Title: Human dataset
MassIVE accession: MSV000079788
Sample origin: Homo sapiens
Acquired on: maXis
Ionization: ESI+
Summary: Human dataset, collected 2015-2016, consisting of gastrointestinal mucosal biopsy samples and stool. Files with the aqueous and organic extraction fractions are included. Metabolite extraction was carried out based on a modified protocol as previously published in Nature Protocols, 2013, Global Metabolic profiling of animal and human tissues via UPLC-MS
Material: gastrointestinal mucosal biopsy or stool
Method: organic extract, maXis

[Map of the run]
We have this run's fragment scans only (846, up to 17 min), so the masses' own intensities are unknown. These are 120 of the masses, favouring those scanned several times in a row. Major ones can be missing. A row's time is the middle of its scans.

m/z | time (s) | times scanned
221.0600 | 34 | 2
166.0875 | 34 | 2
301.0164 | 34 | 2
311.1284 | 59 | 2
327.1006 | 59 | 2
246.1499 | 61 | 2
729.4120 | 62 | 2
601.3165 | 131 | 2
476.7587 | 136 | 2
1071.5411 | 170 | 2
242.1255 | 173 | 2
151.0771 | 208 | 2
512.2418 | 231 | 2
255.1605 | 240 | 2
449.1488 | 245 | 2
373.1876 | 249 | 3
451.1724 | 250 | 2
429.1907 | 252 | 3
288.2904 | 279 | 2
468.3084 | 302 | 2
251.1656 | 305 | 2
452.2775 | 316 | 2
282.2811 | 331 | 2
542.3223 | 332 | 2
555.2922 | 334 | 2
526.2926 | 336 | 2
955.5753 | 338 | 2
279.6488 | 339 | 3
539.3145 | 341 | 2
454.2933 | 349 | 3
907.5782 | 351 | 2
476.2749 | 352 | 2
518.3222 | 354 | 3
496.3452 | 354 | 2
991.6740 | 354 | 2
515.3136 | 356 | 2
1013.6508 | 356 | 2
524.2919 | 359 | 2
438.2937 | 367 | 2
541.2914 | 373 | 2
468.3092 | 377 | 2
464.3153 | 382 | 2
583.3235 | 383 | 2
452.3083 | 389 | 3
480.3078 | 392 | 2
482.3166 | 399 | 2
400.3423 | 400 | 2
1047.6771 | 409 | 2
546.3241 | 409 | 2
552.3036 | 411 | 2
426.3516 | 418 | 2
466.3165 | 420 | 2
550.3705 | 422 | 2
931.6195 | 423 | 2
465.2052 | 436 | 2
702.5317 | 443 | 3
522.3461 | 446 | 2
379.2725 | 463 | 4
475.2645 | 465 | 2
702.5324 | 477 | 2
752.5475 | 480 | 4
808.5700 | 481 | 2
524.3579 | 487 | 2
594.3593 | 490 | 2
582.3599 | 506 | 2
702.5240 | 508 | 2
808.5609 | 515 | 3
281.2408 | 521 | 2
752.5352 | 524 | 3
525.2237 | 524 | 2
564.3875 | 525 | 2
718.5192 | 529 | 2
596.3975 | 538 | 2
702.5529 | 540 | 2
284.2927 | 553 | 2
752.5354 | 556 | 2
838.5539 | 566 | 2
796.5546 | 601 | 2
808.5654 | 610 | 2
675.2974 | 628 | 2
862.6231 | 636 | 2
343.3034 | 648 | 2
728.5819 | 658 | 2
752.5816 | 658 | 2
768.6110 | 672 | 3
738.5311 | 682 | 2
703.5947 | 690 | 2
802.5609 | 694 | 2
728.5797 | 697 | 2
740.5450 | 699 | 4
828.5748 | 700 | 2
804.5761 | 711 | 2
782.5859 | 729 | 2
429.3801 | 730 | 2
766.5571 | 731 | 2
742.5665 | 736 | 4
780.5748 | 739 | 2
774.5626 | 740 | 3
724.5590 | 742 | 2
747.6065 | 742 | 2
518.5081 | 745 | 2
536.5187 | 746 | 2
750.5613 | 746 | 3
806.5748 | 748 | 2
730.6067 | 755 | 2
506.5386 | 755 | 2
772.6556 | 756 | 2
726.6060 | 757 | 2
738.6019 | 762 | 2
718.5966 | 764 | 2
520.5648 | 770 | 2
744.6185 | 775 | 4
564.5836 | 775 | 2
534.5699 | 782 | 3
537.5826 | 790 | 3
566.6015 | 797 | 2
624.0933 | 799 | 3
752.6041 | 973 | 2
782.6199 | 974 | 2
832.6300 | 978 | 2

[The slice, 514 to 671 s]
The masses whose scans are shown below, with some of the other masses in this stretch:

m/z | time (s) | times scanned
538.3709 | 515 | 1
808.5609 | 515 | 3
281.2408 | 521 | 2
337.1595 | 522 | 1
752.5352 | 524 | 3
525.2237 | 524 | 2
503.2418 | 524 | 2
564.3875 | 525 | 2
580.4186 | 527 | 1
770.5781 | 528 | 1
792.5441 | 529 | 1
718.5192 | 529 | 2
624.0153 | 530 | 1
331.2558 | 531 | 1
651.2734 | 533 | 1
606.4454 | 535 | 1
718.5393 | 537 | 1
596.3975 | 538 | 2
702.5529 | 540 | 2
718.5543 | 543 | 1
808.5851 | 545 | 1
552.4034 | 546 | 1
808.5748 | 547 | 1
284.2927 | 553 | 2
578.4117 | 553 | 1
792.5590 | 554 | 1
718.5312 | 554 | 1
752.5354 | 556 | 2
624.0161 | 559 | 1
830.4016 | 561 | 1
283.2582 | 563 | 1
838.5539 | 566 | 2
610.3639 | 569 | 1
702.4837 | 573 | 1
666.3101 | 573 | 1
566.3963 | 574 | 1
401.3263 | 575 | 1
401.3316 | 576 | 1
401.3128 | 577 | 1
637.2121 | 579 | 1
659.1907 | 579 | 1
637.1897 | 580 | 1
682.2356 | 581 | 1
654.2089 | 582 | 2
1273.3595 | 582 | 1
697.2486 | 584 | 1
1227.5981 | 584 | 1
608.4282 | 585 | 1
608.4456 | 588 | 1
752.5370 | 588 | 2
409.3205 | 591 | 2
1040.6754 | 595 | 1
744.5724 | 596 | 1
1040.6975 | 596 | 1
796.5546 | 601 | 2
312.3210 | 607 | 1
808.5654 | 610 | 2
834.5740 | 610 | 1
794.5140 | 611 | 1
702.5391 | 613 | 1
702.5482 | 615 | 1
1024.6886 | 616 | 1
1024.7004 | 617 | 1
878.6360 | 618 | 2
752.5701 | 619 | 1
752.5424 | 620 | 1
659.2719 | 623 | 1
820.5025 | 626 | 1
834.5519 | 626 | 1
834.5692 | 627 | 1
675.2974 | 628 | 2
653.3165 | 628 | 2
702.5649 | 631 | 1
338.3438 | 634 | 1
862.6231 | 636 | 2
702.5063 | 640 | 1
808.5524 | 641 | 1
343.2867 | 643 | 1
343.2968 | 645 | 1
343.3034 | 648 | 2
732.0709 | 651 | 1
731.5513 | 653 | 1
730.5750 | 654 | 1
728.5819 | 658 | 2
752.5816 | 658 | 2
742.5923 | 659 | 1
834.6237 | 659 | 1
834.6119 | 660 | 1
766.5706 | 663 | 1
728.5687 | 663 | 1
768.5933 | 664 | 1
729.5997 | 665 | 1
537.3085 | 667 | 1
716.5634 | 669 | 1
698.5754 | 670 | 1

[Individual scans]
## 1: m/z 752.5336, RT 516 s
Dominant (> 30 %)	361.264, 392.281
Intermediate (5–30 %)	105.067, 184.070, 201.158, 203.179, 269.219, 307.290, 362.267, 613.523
Unassigned.

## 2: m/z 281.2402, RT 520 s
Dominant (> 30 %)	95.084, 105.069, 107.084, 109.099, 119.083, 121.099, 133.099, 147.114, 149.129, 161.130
No confident match or formula.

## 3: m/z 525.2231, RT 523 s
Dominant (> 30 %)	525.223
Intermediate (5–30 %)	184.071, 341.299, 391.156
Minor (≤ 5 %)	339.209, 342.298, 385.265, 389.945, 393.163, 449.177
Unknown.

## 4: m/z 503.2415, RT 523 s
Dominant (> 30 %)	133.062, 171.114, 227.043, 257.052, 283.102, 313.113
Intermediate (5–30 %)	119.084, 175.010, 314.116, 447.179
Precursor loses C4H8 to 447.179. Tentative composition C22H41NaO9P+. This ion alone may not settle the call.

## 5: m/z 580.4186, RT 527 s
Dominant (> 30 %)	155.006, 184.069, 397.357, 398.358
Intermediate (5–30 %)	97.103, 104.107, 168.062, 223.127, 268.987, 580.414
By mass alone: 104.107 C5H14NO+. Often a marker: 104.107 (choline); isomers are possible.

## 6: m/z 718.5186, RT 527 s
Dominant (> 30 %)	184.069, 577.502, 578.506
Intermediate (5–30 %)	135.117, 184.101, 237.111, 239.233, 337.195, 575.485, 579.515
By mass alone: 135.117 C10H15+.

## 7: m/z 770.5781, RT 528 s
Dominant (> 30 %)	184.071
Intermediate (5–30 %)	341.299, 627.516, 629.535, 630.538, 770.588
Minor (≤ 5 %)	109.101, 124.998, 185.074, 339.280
Tentatively the lipid SM 37:5;O3 (C42H77N2O7P, [M+NH4]+). Confidence 0.59.

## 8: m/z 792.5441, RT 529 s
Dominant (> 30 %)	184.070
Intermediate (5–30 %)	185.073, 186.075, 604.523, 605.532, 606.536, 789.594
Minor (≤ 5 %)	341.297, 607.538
Tentative composition C43H80NNaO8P+. This ion alone may not settle the call. Confidence 0.63.

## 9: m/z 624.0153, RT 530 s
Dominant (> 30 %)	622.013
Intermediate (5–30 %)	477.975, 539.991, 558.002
Reads as inorganic or metal-containing ion. Confidence 0.80.

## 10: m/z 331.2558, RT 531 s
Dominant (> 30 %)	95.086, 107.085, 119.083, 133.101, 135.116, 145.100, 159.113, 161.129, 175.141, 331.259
By mass alone: 107.085 C8H11+, 95.086 C7H11+.

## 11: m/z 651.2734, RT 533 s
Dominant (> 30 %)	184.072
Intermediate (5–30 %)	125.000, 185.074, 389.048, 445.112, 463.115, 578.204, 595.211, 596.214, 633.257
Precursor loses H2O to 633.257, C4H8 to 595.211.

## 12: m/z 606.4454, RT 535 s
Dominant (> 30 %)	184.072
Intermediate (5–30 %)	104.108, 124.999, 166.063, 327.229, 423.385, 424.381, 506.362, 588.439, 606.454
Assigned ions: 506.362 C26H53NO6P+, 184.072 C5H15NO4P+, 166.063 C5H13NO3P+, 124.999 C2H6O4P+. Probably LPC 24:1, C32H64NO7P, as [M+H]+. Confidence 0.76.

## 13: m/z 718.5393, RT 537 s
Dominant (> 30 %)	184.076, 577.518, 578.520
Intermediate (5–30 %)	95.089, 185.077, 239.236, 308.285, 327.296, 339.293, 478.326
Fragments: 577.518 C37H69O4+, 184.076 C12H10NO+. Ion formula C39H77NO8P+; adduct and structure open. Confidence 1.00. Class: Glycerophospholipids.

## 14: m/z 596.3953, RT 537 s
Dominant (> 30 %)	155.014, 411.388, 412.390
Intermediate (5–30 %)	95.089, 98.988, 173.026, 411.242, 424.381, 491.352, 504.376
Tentative composition C29H59NO9P+. Confidence 0.76.

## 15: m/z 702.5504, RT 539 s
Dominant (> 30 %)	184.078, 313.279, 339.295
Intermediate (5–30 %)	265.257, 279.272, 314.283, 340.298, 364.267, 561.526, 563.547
Precursor loses C2H8NO4P to 561.526. Tentative composition C39H77NO7P+. This scan alone may not settle the call.

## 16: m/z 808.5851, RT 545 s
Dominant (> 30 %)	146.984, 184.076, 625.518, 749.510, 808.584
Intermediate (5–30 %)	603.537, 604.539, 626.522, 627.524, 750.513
Precursor loses C3H9N to 749.510. Fragment formulas: 749.510 C41H75NaO8P+, 146.984 C4H4O4P+. Ion formula C44H84NNaO8P+; adduct and structure open. Confidence 0.95. Class: Glycerophospholipids.

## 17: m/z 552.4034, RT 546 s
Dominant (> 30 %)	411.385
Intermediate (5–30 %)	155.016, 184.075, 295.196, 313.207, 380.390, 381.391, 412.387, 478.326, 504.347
Precursor loses C2H8NO4P to 411.385. Peaks explained: 478.326 C24H49NO6P+, 411.385 C26H51O3+, 380.390 C25H50NO+, 184.075 C12H10NO+. Tentative composition C28H59NO7P+. Confidence 0.83. Class: Glycerophospholipids.

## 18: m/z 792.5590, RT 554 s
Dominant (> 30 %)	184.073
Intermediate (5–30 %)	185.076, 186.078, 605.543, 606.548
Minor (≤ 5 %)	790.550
Formula only (level 4): ion C45H79NO8P+; adduct uncertain.

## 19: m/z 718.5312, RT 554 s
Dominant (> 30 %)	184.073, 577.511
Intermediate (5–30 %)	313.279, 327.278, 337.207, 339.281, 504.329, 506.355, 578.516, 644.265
Precursor loses C2H8NO4P to 577.511.

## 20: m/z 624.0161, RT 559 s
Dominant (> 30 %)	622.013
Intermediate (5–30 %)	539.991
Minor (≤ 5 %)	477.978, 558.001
Reads as inorganic or metal-containing ion. Confidence 0.80.

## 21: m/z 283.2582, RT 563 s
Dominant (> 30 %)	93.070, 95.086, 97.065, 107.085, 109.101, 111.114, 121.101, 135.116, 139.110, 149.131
Not annotated.

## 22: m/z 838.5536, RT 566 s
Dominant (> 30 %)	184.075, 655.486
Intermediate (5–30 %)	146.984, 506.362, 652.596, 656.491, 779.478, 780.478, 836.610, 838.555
Precursor loses C3H9N to 779.478. Tentatively the lipid PC 38:6;O2 (C46H80NO10P, [M+H]+). This scan alone may not settle the call. Confidence 0.67.

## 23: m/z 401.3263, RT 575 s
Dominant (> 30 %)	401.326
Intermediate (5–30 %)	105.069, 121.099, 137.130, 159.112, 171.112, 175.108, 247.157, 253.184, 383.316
Precursor loses H2O to 383.316. By mass alone: 105.069 C8H9+.

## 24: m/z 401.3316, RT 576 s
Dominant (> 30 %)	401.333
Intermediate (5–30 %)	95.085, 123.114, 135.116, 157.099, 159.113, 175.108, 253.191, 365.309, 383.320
Precursor loses H2O to 383.320, 2 H2O to 365.309.

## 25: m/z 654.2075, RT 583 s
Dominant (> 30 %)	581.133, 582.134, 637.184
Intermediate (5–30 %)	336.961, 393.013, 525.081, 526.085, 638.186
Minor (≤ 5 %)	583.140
Ranked ion formulas (unconfirmed): C30H35F3N3O8S+, score 0.09.

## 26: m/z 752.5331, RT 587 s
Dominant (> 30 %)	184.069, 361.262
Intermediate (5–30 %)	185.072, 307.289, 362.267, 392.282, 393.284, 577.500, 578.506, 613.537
No confident match or formula.

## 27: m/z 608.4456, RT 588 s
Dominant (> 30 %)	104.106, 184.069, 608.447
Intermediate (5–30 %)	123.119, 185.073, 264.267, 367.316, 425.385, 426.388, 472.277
By mass alone: 104.106 C5H14NO+. Often a marker: 104.106 (choline); isomers are possible.

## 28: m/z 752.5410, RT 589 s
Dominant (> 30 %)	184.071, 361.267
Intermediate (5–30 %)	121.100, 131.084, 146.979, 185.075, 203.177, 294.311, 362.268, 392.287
No confident match or formula.

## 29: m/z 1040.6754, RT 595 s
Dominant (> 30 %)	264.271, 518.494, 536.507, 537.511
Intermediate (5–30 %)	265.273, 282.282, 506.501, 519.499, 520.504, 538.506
Tentative composition C52H98NO19+. Some main peaks are unassigned, so the spectrum may be mixed.

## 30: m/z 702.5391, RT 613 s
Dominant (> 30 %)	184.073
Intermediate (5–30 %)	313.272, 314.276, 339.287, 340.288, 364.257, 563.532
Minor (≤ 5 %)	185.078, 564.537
Ion formula C39H77NO7P+; adduct and structure open. Confidence 1.00. Class: Glycerophospholipids.

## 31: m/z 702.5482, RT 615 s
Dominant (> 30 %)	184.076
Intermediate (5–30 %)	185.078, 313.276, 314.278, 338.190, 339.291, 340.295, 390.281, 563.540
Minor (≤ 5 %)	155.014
Assigned product ions: 563.540 C37H71O3+, 184.076 C12H10NO+. Ion formula C39H77NO7P+; adduct and structure open. Confidence 1.00.

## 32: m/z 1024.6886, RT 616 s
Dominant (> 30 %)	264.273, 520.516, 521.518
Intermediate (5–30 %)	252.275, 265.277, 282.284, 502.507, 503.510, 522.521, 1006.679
Ion formula C52H98NO18+; adduct and structure open. This scan alone may not settle the call. Some main peaks are unassigned, so the spectrum may be mixed.

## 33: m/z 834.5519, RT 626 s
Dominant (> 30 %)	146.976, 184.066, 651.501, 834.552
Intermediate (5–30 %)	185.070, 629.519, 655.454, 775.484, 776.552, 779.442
Tentatively the lipid PI O-34:4 (C43H77O12P, [M+NH4]+).

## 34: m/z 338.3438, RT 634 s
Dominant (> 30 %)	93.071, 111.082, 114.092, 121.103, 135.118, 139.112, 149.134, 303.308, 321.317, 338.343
Precursor loses NH3 to 321.317. Ion formula C22H44NO+; adduct and structure open. This scan alone may not settle the call. Some main peaks are unassigned, so the spectrum may be mixed.

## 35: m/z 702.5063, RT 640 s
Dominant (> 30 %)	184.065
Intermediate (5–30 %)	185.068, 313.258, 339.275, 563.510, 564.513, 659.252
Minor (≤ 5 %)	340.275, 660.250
Tentatively the lipid PA 35:3 (C38H69O8P, [M+NH4]+). Confidence 0.56.

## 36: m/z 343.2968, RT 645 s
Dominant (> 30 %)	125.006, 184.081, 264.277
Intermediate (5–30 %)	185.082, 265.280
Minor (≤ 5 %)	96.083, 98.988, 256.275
Tentative composition C22H40NaO+. This ion alone may not settle the call. Some main peaks are unassigned, so the spectrum may be mixed.

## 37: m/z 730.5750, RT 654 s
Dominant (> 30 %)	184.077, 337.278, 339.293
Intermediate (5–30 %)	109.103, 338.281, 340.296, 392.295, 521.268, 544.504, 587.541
Assigned product ions: 587.541 C39H71O3+, 392.295 C27H38NO+. Ion formula C41H81NO7P+; adduct and structure open. Confidence 1.00. Class: Glycerophospholipids.

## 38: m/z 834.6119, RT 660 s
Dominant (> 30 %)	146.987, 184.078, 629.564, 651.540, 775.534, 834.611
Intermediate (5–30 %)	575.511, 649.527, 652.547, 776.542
Precursor loses C3H9N to 775.534.

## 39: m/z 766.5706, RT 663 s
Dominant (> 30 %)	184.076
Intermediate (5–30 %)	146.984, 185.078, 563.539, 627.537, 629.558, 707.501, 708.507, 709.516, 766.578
Tentative composition C44H81NO7P+. Confidence 0.69.

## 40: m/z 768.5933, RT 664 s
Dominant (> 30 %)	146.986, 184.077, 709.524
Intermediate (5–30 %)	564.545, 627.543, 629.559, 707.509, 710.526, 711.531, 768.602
Fragment formulas: 711.531 C41H76O7P+, 629.559 C38H78O4P+, 627.543 C38H76O4P+. Tentative composition C44H83NO7P+.

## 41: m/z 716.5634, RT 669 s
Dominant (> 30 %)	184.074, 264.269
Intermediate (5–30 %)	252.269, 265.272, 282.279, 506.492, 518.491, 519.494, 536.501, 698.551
Peaks explained: 518.491 C34H64NO2+, 264.269 C18H34N+, 252.269 C17H34N+. Ion C40H78NO9+; neutral C40H77NO9, RDBE 3; structure open.

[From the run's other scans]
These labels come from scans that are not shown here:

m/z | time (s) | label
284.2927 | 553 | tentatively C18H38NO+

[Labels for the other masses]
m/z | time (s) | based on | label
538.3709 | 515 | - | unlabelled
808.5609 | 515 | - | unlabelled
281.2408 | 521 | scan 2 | unlabelled
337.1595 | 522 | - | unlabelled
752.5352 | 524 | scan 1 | unlabelled
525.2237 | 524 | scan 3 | unlabelled
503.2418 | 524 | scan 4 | tentatively C22H41NaO9P+
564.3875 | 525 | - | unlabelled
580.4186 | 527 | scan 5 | unlabelled
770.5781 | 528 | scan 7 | tentatively SM 37:5;O3, C42H77N2O7P [M+NH4]+
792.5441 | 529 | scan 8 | tentatively C43H80NNaO8P+
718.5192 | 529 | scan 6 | unlabelled
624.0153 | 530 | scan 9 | probably an inorganic or metal-containing ion
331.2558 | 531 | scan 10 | unlabelled
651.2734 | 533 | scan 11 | unlabelled
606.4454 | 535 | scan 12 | likely LPC 24:1, C32H64NO7P [M+H]+
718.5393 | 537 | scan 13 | C39H77NO8P+
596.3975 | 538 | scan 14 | tentatively C29H59NO9P+
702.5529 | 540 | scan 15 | tentatively C39H77NO7P+
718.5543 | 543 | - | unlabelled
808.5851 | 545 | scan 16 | C44H84NNaO8P+
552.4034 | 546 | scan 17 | tentatively C28H59NO7P+
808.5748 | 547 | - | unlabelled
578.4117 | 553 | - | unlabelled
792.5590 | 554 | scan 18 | C45H79NO8P+
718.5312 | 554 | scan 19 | unlabelled
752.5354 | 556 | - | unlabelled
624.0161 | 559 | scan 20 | probably an inorganic or metal-containing ion
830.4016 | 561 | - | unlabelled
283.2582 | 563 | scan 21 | unlabelled
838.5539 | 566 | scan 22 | tentatively PC 38:6;O2, C46H80NO10P [M+H]+
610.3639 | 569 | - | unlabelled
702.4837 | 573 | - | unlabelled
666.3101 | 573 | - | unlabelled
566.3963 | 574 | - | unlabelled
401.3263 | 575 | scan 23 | unlabelled
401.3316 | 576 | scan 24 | unlabelled
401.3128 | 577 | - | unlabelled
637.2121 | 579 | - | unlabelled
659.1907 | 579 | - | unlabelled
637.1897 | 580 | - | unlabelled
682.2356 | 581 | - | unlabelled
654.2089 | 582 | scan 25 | unlabelled
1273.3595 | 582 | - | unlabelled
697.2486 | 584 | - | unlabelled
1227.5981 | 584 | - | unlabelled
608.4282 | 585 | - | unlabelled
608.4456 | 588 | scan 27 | unlabelled
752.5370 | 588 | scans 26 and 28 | unlabelled
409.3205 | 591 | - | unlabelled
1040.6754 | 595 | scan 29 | tentatively C52H98NO19+ (the spectrum may be mixed)
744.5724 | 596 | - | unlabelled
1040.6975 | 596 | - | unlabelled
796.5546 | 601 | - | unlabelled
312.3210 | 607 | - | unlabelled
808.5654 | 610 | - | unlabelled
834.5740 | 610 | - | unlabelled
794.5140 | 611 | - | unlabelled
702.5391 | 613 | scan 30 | C39H77NO7P+
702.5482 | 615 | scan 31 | C39H77NO7P+
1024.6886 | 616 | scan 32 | probably C52H98NO18+ (the spectrum may be mixed)
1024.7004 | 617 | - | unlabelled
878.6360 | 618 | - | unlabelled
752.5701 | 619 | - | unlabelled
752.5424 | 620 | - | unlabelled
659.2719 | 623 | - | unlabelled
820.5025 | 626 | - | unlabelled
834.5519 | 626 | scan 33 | tentatively PI O-34:4, C43H77O12P [M+NH4]+
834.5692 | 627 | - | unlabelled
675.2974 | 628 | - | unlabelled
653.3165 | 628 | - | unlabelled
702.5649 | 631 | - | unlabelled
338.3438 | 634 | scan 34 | probably C22H44NO+ (the spectrum may be mixed)
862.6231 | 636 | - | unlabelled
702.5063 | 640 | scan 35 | tentatively PA 35:3, C38H69O8P [M+NH4]+
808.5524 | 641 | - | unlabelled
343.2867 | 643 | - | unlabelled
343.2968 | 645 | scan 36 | tentatively C22H40NaO+ (the spectrum may be mixed)
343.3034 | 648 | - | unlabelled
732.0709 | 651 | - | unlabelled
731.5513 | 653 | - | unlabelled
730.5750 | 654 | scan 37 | C41H81NO7P+
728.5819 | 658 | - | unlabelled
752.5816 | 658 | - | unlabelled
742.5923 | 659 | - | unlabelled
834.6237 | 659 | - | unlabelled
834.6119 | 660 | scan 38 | unlabelled
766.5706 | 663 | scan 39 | tentatively C44H81NO7P+
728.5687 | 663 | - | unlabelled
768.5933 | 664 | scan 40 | tentatively C44H83NO7P+
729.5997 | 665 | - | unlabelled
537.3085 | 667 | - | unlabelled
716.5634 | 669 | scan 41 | C40H78NO9+
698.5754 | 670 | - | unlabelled